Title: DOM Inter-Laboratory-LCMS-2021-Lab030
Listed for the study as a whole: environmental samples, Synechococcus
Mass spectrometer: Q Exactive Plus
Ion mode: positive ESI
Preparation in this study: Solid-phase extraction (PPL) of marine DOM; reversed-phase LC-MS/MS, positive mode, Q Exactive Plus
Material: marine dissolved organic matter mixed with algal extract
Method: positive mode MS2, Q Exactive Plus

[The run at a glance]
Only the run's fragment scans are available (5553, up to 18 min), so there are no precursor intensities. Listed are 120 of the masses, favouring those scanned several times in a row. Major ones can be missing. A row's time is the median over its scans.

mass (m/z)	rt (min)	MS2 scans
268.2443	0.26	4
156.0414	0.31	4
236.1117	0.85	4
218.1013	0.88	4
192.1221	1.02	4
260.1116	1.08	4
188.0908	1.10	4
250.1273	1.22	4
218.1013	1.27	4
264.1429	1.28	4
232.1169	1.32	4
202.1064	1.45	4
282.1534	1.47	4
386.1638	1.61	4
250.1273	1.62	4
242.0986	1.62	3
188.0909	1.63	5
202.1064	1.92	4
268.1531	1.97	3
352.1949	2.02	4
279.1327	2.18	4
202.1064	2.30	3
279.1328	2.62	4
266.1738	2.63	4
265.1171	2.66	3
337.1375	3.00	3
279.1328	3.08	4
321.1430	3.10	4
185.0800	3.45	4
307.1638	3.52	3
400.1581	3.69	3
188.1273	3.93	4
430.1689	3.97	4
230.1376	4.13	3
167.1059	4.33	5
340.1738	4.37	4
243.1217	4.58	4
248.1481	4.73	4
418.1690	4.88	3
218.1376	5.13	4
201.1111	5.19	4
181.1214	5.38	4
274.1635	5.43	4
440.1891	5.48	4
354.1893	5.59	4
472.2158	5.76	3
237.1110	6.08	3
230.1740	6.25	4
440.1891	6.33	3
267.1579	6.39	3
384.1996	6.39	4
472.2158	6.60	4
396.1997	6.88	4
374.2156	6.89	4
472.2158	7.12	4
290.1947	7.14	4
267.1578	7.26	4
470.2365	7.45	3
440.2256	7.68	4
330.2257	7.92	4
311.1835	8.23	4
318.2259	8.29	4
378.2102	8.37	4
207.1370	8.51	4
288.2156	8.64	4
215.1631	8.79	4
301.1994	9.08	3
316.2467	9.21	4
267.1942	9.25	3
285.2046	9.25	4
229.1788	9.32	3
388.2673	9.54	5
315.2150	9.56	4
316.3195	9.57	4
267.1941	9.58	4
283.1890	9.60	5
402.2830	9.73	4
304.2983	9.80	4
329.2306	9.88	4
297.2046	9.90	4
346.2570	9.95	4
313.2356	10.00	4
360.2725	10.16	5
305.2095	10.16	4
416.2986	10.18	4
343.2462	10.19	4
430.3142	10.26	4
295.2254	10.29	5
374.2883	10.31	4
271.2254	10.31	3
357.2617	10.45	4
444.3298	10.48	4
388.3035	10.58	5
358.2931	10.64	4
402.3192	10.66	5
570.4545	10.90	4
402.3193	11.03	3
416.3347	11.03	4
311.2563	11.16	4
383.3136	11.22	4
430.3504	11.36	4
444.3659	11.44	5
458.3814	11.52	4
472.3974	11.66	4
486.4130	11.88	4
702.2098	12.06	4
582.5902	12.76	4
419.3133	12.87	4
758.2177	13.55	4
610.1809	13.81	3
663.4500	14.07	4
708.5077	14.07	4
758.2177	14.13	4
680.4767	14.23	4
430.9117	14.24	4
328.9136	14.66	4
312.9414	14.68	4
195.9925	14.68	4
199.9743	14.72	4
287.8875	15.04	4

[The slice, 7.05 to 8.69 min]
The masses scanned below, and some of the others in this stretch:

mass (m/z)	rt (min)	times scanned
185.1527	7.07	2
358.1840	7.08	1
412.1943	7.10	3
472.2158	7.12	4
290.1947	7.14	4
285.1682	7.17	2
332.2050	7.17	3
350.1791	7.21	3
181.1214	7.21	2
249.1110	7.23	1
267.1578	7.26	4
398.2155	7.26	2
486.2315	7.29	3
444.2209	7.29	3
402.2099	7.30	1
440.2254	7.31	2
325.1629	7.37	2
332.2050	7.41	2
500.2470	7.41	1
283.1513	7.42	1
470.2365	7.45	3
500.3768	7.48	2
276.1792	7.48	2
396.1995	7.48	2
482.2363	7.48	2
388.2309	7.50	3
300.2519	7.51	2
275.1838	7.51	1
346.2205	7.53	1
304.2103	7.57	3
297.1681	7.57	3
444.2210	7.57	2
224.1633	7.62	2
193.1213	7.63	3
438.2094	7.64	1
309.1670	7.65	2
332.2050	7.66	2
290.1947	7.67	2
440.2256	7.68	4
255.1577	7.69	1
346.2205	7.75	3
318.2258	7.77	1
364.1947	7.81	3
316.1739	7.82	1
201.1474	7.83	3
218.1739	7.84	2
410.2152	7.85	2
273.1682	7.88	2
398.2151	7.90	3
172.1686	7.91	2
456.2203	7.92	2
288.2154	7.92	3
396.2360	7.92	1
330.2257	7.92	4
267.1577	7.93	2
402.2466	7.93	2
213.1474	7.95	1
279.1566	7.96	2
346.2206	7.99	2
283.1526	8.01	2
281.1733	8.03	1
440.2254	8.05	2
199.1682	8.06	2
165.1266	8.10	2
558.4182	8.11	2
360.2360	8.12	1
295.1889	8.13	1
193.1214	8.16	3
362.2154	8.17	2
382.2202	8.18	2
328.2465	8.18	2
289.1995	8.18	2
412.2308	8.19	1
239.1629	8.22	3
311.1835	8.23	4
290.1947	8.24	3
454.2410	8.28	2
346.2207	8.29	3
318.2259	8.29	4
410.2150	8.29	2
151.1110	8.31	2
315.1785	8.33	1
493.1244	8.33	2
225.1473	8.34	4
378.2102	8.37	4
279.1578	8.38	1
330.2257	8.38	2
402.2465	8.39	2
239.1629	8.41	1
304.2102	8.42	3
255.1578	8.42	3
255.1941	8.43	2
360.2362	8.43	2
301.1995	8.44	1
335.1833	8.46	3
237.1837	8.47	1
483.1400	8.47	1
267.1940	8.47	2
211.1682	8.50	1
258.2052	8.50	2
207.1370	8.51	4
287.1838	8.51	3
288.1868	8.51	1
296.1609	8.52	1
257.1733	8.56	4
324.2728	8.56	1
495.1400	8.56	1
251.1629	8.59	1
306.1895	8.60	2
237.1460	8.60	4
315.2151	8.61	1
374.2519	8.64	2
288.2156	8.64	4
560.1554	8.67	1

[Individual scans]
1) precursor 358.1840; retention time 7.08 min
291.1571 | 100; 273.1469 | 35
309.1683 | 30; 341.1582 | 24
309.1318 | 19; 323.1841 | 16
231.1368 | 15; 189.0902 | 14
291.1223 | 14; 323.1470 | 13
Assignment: Ion formula probably C17H28NO7+.

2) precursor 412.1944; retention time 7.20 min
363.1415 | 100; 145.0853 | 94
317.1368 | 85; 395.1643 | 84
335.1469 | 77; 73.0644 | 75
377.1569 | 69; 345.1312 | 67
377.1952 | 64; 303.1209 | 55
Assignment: Composition C20H30NO8+; not identified further.
Peak formulas, by exact mass: 73.0644: C4H9O+ | 145.0853: C7H13O3+ | 303.1209: C17H19O5+ | 317.1368: C18H21O5+ | 335.1469: C18H23O6+ loss of C2H7NO2 | 345.1312: C19H21O6+ | 363.1415: C19H23O7+ | 377.1569: C20H25O7+ loss of H2O + NH3

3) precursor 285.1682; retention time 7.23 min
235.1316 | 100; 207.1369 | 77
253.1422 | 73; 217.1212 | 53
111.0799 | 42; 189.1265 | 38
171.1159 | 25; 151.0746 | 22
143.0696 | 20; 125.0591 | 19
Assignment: C15H25O5+; most likely C15H24O5 as [M+H]+. No structure assigned.
Peak formulas, by exact mass: 111.0799: C7H11O+ loss of C8H14O4 | 125.0591: C7H9O2+ loss of C8H16O3 | 143.0696: C7H11O3+ loss of C8H14O2 | 151.0746: C9H11O2+ loss of C6H14O3 | 171.1159: C13H15+ | 189.1265: C13H17O+ | 207.1369: C13H19O2+ loss of C2H6O3 | 217.1212: C14H17O2+ | 235.1316: C14H19O3+ | 253.1422: C14H21O4+ loss of CH4O

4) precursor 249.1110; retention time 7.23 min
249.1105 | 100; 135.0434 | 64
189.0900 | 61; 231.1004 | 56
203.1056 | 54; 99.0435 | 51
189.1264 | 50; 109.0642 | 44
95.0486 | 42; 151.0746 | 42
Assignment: Composition C14H17O4+; not identified further.
Peak formulas, by exact mass: 95.0486: C6H7O+ loss of C8H10O3 | 99.0435: C5H7O2+ loss of C9H10O2 | 109.0642: C7H9O+ loss of C7H8O3 | 135.0434: C8H7O2+ loss of C6H10O2 | 151.0746: C9H11O2+ loss of C5H6O2 | 189.0900: C12H13O2+ loss of C2H4O2 | 203.1056: C13H15O2+ loss of CH2O2 | 231.1004: C14H15O3+ loss of H2O | 249.1105: precursor

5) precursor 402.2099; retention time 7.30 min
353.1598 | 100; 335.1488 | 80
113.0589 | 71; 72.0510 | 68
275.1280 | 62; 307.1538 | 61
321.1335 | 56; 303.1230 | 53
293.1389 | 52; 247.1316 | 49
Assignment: Ion formula probably C19H32NO8+. Another ion of the same compound would help confirm this.

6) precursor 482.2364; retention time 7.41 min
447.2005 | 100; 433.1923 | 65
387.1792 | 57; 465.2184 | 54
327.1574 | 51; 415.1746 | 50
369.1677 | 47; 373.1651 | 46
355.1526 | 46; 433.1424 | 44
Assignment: C24H36NO9+; most likely C24H32O9 as [M+NH4]+. No structure assigned.

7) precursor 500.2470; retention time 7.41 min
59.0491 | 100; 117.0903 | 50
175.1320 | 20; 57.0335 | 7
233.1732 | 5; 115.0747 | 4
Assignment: Ion formula probably C24H38NO10+. Another ion of the same compound would help confirm this.
Peak formulas, by exact mass: 57.0335: C3H5O+ | 59.0491: C3H7O+ | 115.0747: C6H11O2+ | 117.0903: C6H13O2+ | 175.1320: C9H19O3+ | 233.1732: C12H25O4+

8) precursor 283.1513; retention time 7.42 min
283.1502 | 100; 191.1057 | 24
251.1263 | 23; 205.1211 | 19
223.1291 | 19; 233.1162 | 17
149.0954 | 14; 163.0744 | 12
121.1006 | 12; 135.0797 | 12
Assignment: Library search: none. Formula: undetermined. Losses from the precursor: CH4O to 251.1263. Fragments with one fitting formula: 149.0954 C10H13O+, 135.0797 C9H11O+, 121.1006 C9H13+.

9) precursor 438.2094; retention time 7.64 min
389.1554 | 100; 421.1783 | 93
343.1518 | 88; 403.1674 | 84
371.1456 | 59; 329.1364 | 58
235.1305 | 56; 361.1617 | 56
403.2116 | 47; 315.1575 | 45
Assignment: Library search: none. Formula: undetermined. Losses from the precursor: C8H13NO5 to 235.1305.

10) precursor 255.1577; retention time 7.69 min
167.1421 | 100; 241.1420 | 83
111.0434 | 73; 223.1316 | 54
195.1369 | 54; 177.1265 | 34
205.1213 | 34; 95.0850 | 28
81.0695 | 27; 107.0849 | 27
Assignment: C14H23O4+; most likely C14H22O4 as [M+H]+. No structure assigned.
Peak formulas, by exact mass: 81.0695: C6H9+ loss of C8H14O4 | 95.0850: C7H11+ loss of C7H12O4 | 107.0849: C8H11+ loss of C6H12O4 | 111.0434: C6H7O2+ loss of C8H16O2 | 167.1421: C11H19O+ loss of C3H4O3 | 177.1265: C12H17O+ loss of C2H6O3 | 195.1369: C12H19O2+ loss of C2H4O2 | 205.1213: C13H17O2+ | 223.1316: C13H19O3+ loss of CH4O | 241.1420: C13H21O4+ loss of CH2

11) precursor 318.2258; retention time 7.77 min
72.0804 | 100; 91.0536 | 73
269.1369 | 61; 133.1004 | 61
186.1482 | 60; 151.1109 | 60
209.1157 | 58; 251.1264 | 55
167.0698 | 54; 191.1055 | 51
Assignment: Ion formula probably C16H32NO5+.
Peak formulas, by exact mass: 72.0804: C4H10N+ | 91.0536: C7H7+ | 133.1004: C10H13+ | 151.1109: C10H15O+ | 167.0698: C9H11O3+ | 186.1482: C10H20NO2+ loss of C6H12O3

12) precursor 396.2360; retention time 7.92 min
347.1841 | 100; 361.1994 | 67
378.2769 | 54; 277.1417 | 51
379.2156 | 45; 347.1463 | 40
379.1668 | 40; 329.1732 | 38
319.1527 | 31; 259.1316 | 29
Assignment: Ion formula probably C21H34NO6+.
Peak formulas, by exact mass: 277.1417: C16H21O4+ loss of C5H13NO2 | 319.1527: C18H23O5+ | 329.1732: C20H25O4+ | 347.1841: C20H27O5+ | 361.1994: C21H29O5+ loss of H2O + NH3

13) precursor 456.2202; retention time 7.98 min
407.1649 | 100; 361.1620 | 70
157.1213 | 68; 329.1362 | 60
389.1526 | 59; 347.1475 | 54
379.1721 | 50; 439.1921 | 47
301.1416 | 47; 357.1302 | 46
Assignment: C22H34NO9+; most likely C22H30O9 as [M+NH4]+. No structure assigned.
Peak formulas, by exact mass: 157.1213: C9H17O2+ | 329.1362: C19H21O5+ | 347.1475: C19H23O6+ | 361.1620: C20H25O6+ | 379.1721: C20H27O7+ loss of C2H7NO2

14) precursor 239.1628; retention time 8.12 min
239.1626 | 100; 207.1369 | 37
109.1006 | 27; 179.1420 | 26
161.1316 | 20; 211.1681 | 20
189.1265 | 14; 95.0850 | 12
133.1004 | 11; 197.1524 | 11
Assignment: Composition C14H23O3+; not identified further.
Peak formulas, by exact mass: 95.0850: C7H11+ loss of C7H12O3 | 109.1006: C8H13+ loss of C6H10O3 | 133.1004: C10H13+ loss of C4H10O3 | 161.1316: C12H17+ loss of C2H6O3 | 179.1420: C12H19O+ loss of C2H4O2 | 189.1265: C13H17O+ | 197.1524: C12H21O2+ loss of C2H2O | 207.1369: C13H19O2+ loss of CH4O | 211.1681: C13H23O2+ loss of CO | 239.1626: precursor

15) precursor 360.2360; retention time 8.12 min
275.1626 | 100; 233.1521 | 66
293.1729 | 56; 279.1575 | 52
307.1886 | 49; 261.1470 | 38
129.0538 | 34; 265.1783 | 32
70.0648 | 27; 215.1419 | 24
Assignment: Composition C18H34NO6+; not identified further.
Peak formulas, by exact mass: 129.0538: C6H9O3+ | 215.1419: C15H19O+ | 233.1521: C15H21O2+ | 261.1470: C16H21O3+ | 265.1783: C16H25O3+ | 275.1626: C17H23O3+ | 279.1575: C16H23O4+ | 293.1729: C17H25O4+ | 307.1886: C18H27O4+ loss of 2 H2O + NH3

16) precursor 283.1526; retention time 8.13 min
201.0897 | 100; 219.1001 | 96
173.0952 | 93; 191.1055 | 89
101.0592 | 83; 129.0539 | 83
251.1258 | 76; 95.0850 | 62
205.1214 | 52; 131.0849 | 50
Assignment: Composition C15H23O5+; not identified further.
Peak formulas, by exact mass: 95.0850: C7H11+ loss of C8H12O5 | 101.0592: C5H9O2+ loss of C10H14O3 | 129.0539: C6H9O3+ loss of C9H14O2 | 131.0849: C10H11+ loss of C5H12O5 | 173.0952: C12H13O+ | 191.1055: C12H15O2+ loss of C3H8O3 | 201.0897: C13H13O2+ | 205.1214: C13H17O2+ loss of C2H6O3 | 219.1001: C13H15O3+ | 251.1258: C14H19O4+ loss of CH4O

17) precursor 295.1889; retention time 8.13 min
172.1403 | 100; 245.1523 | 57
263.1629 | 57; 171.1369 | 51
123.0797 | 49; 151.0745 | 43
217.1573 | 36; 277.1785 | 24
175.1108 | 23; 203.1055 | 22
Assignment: C17H27O4+; most likely C17H26O4 as [M+H]+. No structure assigned.
Peak formulas, by exact mass: 123.0797: C8H11O+ loss of C9H16O3 | 151.0745: C9H11O2+ loss of C8H16O2 | 171.1369: C10H19O2+ loss of C7H8O2 | 175.1108: C12H15O+ loss of C5H12O3 | 217.1573: C15H21O+ loss of C2H6O3 | 245.1523: C16H21O2+ | 263.1629: C16H23O3+ loss of CH4O | 277.1785: C17H25O3+ loss of H2O

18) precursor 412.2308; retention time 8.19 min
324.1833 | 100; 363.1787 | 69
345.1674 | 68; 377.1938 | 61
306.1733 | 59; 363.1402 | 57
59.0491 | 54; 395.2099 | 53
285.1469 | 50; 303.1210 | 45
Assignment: C21H34NO7+; most likely C21H30O7 as [M+NH4]+. No structure assigned.
Peak formulas, by exact mass: 59.0491: C3H7O+ | 285.1469: C18H21O3+ | 345.1674: C20H25O5+ | 363.1787: C20H27O6+ | 377.1938: C21H29O6+ loss of H2O + NH3

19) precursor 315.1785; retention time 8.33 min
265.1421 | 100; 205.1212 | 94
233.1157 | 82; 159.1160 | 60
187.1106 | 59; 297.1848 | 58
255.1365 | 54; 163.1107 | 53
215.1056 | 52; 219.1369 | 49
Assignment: C16H27O6+; most likely C16H26O6 as [M+H]+. No structure assigned.
Peak formulas, by exact mass: 159.1160: C12H15+ | 163.1107: C11H15O+ loss of C5H12O5 | 187.1106: C13H15O+ | 205.1212: C13H17O2+ | 215.1056: C14H15O2+ | 219.1369: C14H19O2+ | 233.1157: C14H17O3+ | 265.1421: C15H21O4+

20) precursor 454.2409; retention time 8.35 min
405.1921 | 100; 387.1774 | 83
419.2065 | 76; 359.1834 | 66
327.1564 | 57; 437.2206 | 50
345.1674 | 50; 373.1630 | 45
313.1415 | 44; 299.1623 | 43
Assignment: C23H36NO8+; most likely C23H32O8 as [M+NH4]+. No structure assigned.
Peak formulas, by exact mass: 327.1564: C20H23O4+ | 345.1674: C20H25O5+ | 359.1834: C21H27O5+ | 373.1630: C21H25O6+ | 387.1774: C22H27O6+

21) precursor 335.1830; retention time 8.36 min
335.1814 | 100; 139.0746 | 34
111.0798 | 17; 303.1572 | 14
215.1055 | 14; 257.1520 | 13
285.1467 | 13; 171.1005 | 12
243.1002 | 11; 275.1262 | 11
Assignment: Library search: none. Candidate ion formulas, none certain: C19H27O5+, score 0.80. Assuming C19H27O5+: fragments: 303.1572 C18H23O4+, 285.1467 C18H21O3+, 275.1262 C16H19O4+, 257.1520 C17H21O2+, 215.1055 C14H15O2+, 171.1005 C9H15O3+, 139.0746 C8H11O2+, 111.0798 C7H11O+. Losses from the precursor: CH4O to 303.1572.

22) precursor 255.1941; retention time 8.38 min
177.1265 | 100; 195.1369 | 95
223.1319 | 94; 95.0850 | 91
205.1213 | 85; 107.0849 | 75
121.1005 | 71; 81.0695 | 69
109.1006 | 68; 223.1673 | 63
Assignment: C15H27O3+; most likely C15H26O3 as [M+H]+. No structure assigned.
Peak formulas, by exact mass: 81.0695: C6H9+ loss of C9H18O3 | 95.0850: C7H11+ loss of C8H16O3 | 107.0849: C8H11+ loss of C7H16O3 | 109.1006: C8H13+ loss of C7H14O3 | 121.1005: C9H13+ loss of C6H14O3 | 177.1265: C12H17O+ | 195.1369: C12H19O2+ loss of C3H8O | 223.1673: C14H23O2+ loss of CH4O

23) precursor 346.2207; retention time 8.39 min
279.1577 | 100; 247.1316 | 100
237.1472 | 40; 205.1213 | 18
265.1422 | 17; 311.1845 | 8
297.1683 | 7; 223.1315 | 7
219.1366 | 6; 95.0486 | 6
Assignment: C17H32NO6+; most likely C17H28O6 as [M+NH4]+. No structure assigned.
Peak formulas, by exact mass: 95.0486: C6H7O+ | 219.1366: C14H19O2+ | 237.1472: C14H21O3+ | 247.1316: C15H19O3+ | 265.1422: C15H21O4+ | 279.1577: C16H23O4+ | 297.1683: C16H25O5+ | 311.1845: C17H27O5+ loss of H2O + NH3

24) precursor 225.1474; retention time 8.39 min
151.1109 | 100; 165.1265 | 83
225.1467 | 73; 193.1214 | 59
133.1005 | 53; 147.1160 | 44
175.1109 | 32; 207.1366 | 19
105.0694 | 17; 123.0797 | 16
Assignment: Composition C13H21O3+; not identified further.
Peak formulas, by exact mass: 105.0694: C8H9+ loss of C5H12O3 | 123.0797: C8H11O+ loss of C5H10O2 | 133.1005: C10H13+ loss of C3H8O3 | 147.1160: C11H15+ loss of C2H6O3 | 151.1109: C10H15O+ loss of C3H6O2 | 165.1265: C11H17O+ loss of C2H4O2 | 175.1109: C12H15O+ | 193.1214: C12H17O2+ loss of CH4O | 207.1366: C13H19O2+ loss of H2O | 225.1467: precursor

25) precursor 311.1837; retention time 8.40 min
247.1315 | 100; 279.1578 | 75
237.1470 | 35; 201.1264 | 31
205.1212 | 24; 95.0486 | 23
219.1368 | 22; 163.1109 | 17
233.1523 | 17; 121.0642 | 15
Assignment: Appears at about the same time as scan 23, and together they fit one molecule, C17H28O6, as [M+NH4]+ there and [M+H-H2O]+ here. So this ion is probably C17H27O5+.
Peak formulas, by exact mass: 121.0642: C8H9O+ loss of C9H18O4 | 201.1264: C14H17O+ | 205.1212: C13H17O2+ loss of C4H10O3 | 219.1368: C14H19O2+ loss of C3H8O3 | 233.1523: C15H21O2+ loss of C2H6O3 | 237.1470: C14H21O3+ loss of C3H6O2 | 247.1315: C15H19O3+ | 279.1578: C16H23O4+ loss of CH4O

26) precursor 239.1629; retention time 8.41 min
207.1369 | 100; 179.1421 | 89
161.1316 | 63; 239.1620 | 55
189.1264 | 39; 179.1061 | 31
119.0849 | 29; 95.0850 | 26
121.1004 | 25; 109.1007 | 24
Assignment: Composition C14H23O3+; not identified further.
Peak formulas, by exact mass: 95.0850: C7H11+ loss of C7H12O3 | 109.1007: C8H13+ loss of C6H10O3 | 119.0849: C9H11+ loss of C5H12O3 | 121.1004: C9H13+ loss of C5H10O3 | 161.1316: C12H17+ loss of C2H6O3 | 179.1061: C11H15O2+ loss of C3H8O | 179.1421: C12H19O+ loss of C2H4O2 | 189.1264: C13H17O+ | 207.1369: C13H19O2+ loss of CH4O | 239.1620: precursor

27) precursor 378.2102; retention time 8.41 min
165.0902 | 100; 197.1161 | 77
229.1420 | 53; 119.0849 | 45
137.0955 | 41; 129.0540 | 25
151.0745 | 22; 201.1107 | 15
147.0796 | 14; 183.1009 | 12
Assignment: C17H32NO8+; most likely C17H28O8 as [M+NH4]+. No structure assigned.
Peak formulas, by exact mass: 119.0849: C9H11+ | 129.0540: C6H9O3+ | 137.0955: C9H13O+ | 147.0796: C10H11O+ | 151.0745: C9H11O2+ | 165.0902: C10H13O2+ | 183.1009: C10H15O3+ loss of C7H17NO5 | 197.1161: C11H17O3+ loss of C6H15NO5 | 201.1107: C10H17O4+ loss of C7H15NO4 | 229.1420: C12H21O4+ loss of C5H11NO4

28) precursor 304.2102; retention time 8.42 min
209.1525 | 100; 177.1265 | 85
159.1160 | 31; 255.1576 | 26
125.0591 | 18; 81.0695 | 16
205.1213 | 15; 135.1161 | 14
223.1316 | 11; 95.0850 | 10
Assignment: Composition C15H30NO5+; not identified further.
Peak formulas, by exact mass: 81.0695: C6H9+ | 95.0850: C7H11+ | 125.0591: C7H9O2+ | 135.1161: C10H15+ | 159.1160: C12H15+ | 177.1265: C12H17O+ | 205.1213: C13H17O2+ | 209.1525: C13H21O2+ | 223.1316: C13H19O3+ | 255.1576: C14H23O4+

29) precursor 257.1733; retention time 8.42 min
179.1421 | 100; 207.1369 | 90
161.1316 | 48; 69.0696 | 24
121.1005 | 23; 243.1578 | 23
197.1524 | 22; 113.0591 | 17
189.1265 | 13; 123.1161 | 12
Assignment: Composition C14H25O4+; not identified further.
Peak formulas, by exact mass: 69.0696: C5H9+ loss of C9H16O4 | 113.0591: C6H9O2+ loss of C8H16O2 | 121.1005: C9H13+ loss of C5H12O4 | 123.1161: C9H15+ loss of C5H10O4 | 161.1316: C12H17+ | 179.1421: C12H19O+ loss of C2H6O3 | 189.1265: C13H17O+ | 197.1524: C12H21O2+ loss of C2H4O2 | 207.1369: C13H19O2+ | 243.1578: C13H23O4+ loss of CH2

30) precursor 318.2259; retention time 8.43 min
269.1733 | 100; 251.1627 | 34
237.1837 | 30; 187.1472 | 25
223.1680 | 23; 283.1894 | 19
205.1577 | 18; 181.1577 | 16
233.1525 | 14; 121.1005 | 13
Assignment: C16H32NO5+; most likely C16H28O5 as [M+NH4]+. No structure assigned.
Peak formulas, by exact mass: 121.1005: C9H13+ | 181.1577: C12H21O+ loss of C4H11NO4 | 187.1472: C14H19+ | 205.1577: C14H21O+ | 223.1680: C14H23O2+ | 233.1525: C15H21O2+ | 237.1837: C15H25O2+ | 251.1627: C15H23O3+ | 269.1733: C15H25O4+ | 283.1894: C16H27O4+ loss of H2O + NH3

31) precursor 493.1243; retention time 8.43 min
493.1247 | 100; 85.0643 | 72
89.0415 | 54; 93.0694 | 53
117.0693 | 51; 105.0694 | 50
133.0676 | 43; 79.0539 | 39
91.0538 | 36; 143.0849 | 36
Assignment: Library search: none. Candidate ion formulas, none certain: C22H25N2O9S+, score 0.09. Fragments with one fitting formula: 143.0849 C11H11+, 117.0693 C9H9+, 105.0694 C8H9+, 93.0694 C7H9+, 91.0538 C7H7+, 85.0643 C5H9O+, 79.0539 C6H7+.

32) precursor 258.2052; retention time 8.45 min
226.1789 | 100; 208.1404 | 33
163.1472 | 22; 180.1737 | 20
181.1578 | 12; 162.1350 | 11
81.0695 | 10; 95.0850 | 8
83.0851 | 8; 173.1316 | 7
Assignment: C14H28NO3+; most likely C14H27NO3 as [M+H]+. No structure assigned.
Peak formulas, by exact mass: 81.0695: C6H9+ loss of C8H19NO3 | 83.0851: C6H11+ loss of C8H17NO3 | 95.0850: C7H11+ loss of C7H17NO3 | 163.1472: C12H19+ | 173.1316: C13H17+ | 180.1737: C12H22N+ loss of C2H6O3 | 181.1578: C12H21O+ loss of C2H7NO2 | 226.1789: C13H24NO2+ loss of CH4O

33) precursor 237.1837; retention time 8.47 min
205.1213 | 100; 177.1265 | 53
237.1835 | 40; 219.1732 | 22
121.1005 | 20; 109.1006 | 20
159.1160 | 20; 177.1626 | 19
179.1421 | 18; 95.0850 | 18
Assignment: Elutes with scan 22, and the two masses fit one molecule, C15H26O3, as [M+H]+ there and [M+H-H2O]+ here. That would make the ion C15H25O2+.
Peak formulas, by exact mass: 95.0850: C7H11+ loss of C8H14O2 | 109.1006: C8H13+ loss of C7H12O2 | 121.1005: C9H13+ loss of C6H12O2 | 159.1160: C12H15+ | 177.1265: C12H17O+ loss of C3H8O | 177.1626: C13H21+ loss of C2H4O2 | 179.1421: C12H19O+ loss of C3H6O | 219.1732: C15H23O+ loss of H2O | 237.1835: precursor

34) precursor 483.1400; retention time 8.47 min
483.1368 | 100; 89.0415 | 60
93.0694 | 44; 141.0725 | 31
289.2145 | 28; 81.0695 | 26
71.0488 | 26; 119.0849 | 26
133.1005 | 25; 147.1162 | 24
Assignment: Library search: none. Candidate ion formulas, none certain: C21H27N2O9S+, score 0.16. Fragments with one fitting formula: 147.1162 C11H15+, 133.1005 C10H13+, 119.0849 C9H11+, 93.0694 C7H9+, 81.0695 C6H9+, 71.0488 C4H7O+.

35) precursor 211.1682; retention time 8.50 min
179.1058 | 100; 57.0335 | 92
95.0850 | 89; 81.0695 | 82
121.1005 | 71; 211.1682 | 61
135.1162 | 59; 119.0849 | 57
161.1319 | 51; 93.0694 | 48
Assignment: C13H23O2+; most likely C13H22O2 as [M+H]+. No structure assigned.
Peak formulas, by exact mass: 57.0335: C3H5O+ loss of C10H18O | 81.0695: C6H9+ loss of C7H14O2 | 93.0694: C7H9+ loss of C6H14O2 | 95.0850: C7H11+ loss of C6H12O2 | 121.1005: C9H13+ loss of C4H10O2 | 135.1162: C10H15+ loss of C3H8O2 | 161.1319: C12H17+ | 211.1682: precursor

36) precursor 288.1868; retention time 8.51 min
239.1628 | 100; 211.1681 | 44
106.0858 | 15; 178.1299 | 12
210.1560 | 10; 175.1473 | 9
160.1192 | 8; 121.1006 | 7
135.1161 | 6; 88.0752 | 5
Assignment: C15H27O5+; most likely C15H26O5 as [M+H]+. No structure assigned. The selected precursor is its M+1 isotope peak.

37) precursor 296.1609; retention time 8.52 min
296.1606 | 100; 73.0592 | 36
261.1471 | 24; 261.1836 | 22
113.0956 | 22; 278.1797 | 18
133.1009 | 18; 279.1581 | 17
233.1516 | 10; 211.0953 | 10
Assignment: Comes out with scan 32, and together they fit one molecule, C14H27NO3, as [M+H]+ there and [M+K]+ here. The ion is then C14H27KNO3+.
Peak formulas, by exact mass: 113.0956: C7H13O+ loss of C7H14KNO2 | 133.1009: C10H13+ | 296.1606: precursor

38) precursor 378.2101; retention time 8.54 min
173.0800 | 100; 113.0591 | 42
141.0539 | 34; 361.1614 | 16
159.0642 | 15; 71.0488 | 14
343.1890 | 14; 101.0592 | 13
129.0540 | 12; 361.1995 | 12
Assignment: C17H32NO8+; most likely C17H28O8 as [M+NH4]+. No structure assigned.
Peak formulas, by exact mass: 71.0488: C4H7O+ | 101.0592: C5H9O2+ | 113.0591: C6H9O2+ | 129.0540: C6H9O3+ | 141.0539: C7H9O3+ | 159.0642: C7H11O4+ | 173.0800: C8H13O4+

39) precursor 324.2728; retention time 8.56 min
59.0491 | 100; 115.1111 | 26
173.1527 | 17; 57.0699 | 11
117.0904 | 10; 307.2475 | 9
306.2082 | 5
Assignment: C16H38NO5+; most likely C16H34O5 as [M+NH4]+. No structure assigned. Likely class: Organooxygen compounds.
Peak formulas, by exact mass: 57.0699: C4H9+ | 59.0491: C3H7O+ | 115.1111: C7H15O+ | 117.0904: C6H13O2+ | 173.1527: C10H21O2+

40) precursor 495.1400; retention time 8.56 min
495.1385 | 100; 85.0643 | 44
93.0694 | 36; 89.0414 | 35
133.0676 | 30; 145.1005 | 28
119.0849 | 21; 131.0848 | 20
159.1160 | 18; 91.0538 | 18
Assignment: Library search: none. Candidate ion formulas, none certain: C22H27N2O9S+, score 0.09. Fragments with one fitting formula: 159.1160 C12H15+, 145.1005 C11H13+, 131.0848 C10H11+, 119.0849 C9H11+, 93.0694 C7H9+, 91.0538 C7H7+, 85.0643 C5H9O+.

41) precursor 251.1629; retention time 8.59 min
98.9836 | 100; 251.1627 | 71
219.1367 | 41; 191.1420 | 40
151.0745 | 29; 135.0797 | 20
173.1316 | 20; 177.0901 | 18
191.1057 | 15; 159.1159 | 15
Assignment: Composition C15H23O3+; not identified further.
Peak formulas, by exact mass: 135.0797: C9H11O+ loss of C6H12O2 | 151.0745: C9H11O2+ loss of C6H12O | 159.1159: C12H15+ loss of C3H8O3 | 173.1316: C13H17+ loss of C2H6O3 | 177.0901: C11H13O2+ loss of C4H10O | 191.1057: C12H15O2+ loss of C3H8O | 191.1420: C13H19O+ loss of C2H4O2 | 219.1367: C14H19O2+ loss of CH4O | 251.1627: precursor

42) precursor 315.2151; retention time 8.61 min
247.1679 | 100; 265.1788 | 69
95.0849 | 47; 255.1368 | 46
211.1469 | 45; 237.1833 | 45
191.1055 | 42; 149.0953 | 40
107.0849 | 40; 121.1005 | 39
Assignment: C17H31O5+; most likely C17H30O5 as [M+H]+. No structure assigned.
Peak formulas, by exact mass: 95.0849: C7H11+ | 107.0849: C8H11+ | 121.1005: C9H13+ loss of C8H18O5 | 149.0953: C10H13O+ | 211.1469: C16H19+ | 237.1833: C15H25O2+ loss of C2H6O3 | 247.1679: C16H23O2+ | 265.1788: C16H25O3+

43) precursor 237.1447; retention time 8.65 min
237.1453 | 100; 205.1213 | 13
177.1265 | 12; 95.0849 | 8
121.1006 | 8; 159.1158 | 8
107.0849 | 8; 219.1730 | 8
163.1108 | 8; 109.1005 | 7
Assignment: Ion formula probably C12H22NaO3+.
Peak formulas, by exact mass: 95.0849: C7H11+ loss of C5H11NaO3 | 107.0849: C8H11+ | 109.1005: C8H13+ loss of C4H9NaO3 | 121.1006: C9H13+ | 159.1158: C12H15+ | 163.1108: C11H15O+ | 177.1265: C12H17O+ | 237.1453: precursor

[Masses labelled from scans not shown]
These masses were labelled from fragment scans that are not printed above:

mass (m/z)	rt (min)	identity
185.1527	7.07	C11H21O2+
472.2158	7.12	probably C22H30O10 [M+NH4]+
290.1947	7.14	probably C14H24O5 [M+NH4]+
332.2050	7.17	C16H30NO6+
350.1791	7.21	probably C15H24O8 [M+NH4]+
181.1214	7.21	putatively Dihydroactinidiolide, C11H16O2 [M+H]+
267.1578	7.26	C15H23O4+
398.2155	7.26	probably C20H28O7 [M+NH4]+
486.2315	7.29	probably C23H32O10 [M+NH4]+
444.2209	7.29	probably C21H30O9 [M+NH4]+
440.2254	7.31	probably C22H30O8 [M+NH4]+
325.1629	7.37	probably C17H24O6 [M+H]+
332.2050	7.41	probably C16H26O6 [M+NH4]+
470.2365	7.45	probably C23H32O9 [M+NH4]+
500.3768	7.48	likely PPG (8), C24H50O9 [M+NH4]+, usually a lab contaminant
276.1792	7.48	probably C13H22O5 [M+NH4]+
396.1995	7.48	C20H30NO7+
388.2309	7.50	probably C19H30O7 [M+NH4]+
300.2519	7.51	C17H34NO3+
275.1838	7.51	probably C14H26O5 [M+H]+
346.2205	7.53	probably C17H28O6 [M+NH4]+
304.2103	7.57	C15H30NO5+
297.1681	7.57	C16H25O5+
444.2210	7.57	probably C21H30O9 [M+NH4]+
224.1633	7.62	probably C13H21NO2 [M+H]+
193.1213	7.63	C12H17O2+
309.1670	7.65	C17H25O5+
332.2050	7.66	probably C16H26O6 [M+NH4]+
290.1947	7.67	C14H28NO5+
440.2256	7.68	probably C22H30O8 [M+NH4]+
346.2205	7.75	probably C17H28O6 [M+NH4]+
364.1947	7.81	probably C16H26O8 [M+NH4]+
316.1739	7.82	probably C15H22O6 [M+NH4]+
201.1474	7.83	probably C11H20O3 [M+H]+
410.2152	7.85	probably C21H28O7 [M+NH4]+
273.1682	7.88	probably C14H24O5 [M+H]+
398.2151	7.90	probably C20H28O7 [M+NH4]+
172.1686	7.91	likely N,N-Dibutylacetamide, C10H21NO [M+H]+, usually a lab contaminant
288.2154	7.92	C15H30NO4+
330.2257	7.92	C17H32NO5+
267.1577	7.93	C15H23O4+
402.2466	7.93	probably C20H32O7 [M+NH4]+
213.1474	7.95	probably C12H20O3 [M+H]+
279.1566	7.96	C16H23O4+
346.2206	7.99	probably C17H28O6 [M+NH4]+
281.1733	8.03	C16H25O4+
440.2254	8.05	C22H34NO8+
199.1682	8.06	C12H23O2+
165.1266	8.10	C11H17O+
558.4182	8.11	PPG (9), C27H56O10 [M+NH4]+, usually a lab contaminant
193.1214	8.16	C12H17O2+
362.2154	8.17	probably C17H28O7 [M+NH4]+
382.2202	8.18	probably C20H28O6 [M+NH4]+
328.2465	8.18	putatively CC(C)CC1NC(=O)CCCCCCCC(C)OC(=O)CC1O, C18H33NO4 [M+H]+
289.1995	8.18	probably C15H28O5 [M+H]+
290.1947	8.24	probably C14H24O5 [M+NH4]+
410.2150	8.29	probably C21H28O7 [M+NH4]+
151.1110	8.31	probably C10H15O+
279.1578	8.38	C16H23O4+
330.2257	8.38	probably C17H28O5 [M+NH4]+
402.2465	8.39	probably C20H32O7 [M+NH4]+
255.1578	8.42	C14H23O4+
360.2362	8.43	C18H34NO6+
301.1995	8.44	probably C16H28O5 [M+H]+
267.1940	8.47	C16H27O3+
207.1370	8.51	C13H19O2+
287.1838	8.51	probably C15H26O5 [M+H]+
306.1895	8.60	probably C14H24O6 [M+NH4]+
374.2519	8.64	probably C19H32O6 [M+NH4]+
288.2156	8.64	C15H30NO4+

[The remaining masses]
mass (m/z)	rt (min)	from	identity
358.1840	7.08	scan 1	tentatively C17H28NO7+
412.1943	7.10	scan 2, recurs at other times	C20H30NO8+ (perhaps background, or a peak's tail)
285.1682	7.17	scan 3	probably C15H24O5 [M+H]+
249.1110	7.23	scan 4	C14H17O4+
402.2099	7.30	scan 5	tentatively C19H32NO8+
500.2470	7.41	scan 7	tentatively C24H38NO10+
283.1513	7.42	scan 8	unlabelled
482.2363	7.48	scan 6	probably C24H32O9 [M+NH4]+
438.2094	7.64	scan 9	unlabelled
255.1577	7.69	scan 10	probably C14H22O4 [M+H]+
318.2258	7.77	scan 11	tentatively C16H32NO5+
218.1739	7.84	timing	probably [M+NH4]+ of the molecule that gives 201.1474 (C11H20O3)
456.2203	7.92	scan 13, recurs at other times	probably C22H30O9 [M+NH4]+ (perhaps background, or a peak's tail)
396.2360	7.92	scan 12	tentatively C21H34NO6+
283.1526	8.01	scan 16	C15H23O5+
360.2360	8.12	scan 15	C18H34NO6+
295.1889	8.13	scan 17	probably C17H26O4 [M+H]+
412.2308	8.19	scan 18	probably C21H30O7 [M+NH4]+
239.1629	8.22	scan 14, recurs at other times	C14H23O3+ (perhaps background, or a peak's tail)
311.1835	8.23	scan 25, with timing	probably [M+H-H2O]+ of the molecule that gives 346.2207 (C17H28O6)
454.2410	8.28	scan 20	probably C23H32O8 [M+NH4]+
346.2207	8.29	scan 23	probably C17H28O6 [M+NH4]+
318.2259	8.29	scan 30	probably C16H28O5 [M+NH4]+
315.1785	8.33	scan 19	probably C16H26O6 [M+H]+
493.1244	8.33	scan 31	unlabelled
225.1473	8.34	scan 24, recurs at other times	C13H21O3+ (perhaps background, or a peak's tail)
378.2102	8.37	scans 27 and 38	probably C17H28O8 [M+NH4]+
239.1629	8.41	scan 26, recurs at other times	C14H23O3+ (perhaps background, or a peak's tail)
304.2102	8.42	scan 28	C15H30NO5+
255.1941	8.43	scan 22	probably C15H26O3 [M+H]+
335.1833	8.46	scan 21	unlabelled
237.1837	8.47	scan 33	C15H25O2+
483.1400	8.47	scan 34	unlabelled
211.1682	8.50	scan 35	probably C13H22O2 [M+H]+
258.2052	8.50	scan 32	probably C14H27NO3 [M+H]+
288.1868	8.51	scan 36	perhaps an isotope peak of C15H27O5+
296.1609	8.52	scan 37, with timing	probably [M+K]+ of the molecule that gives 258.2052 (C14H27NO3)
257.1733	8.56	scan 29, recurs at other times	C14H25O4+ (perhaps background, or a peak's tail)
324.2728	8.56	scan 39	probably C16H34O5 [M+NH4]+
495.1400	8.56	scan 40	unlabelled
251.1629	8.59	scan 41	C15H23O3+
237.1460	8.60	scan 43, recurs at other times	tentatively C12H22NaO3+ (perhaps background, or a peak's tail)
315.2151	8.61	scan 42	probably C17H30O5 [M+H]+
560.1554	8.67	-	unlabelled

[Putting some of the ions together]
- At 7.83 min, 2 masses probably come from one molecule, C11H20O3: 201.1474 [M+H]+ and 218.1739 [M+NH4]+.
- At 8.29 min, 2 masses probably come from one molecule, C17H28O6: 346.2207 [M+NH4]+ and 311.1835 [M+H-H2O]+.
- At 8.50 min, 2 masses probably come from one molecule, C14H27NO3: 258.2052 [M+H]+ and 296.1609 [M+K]+.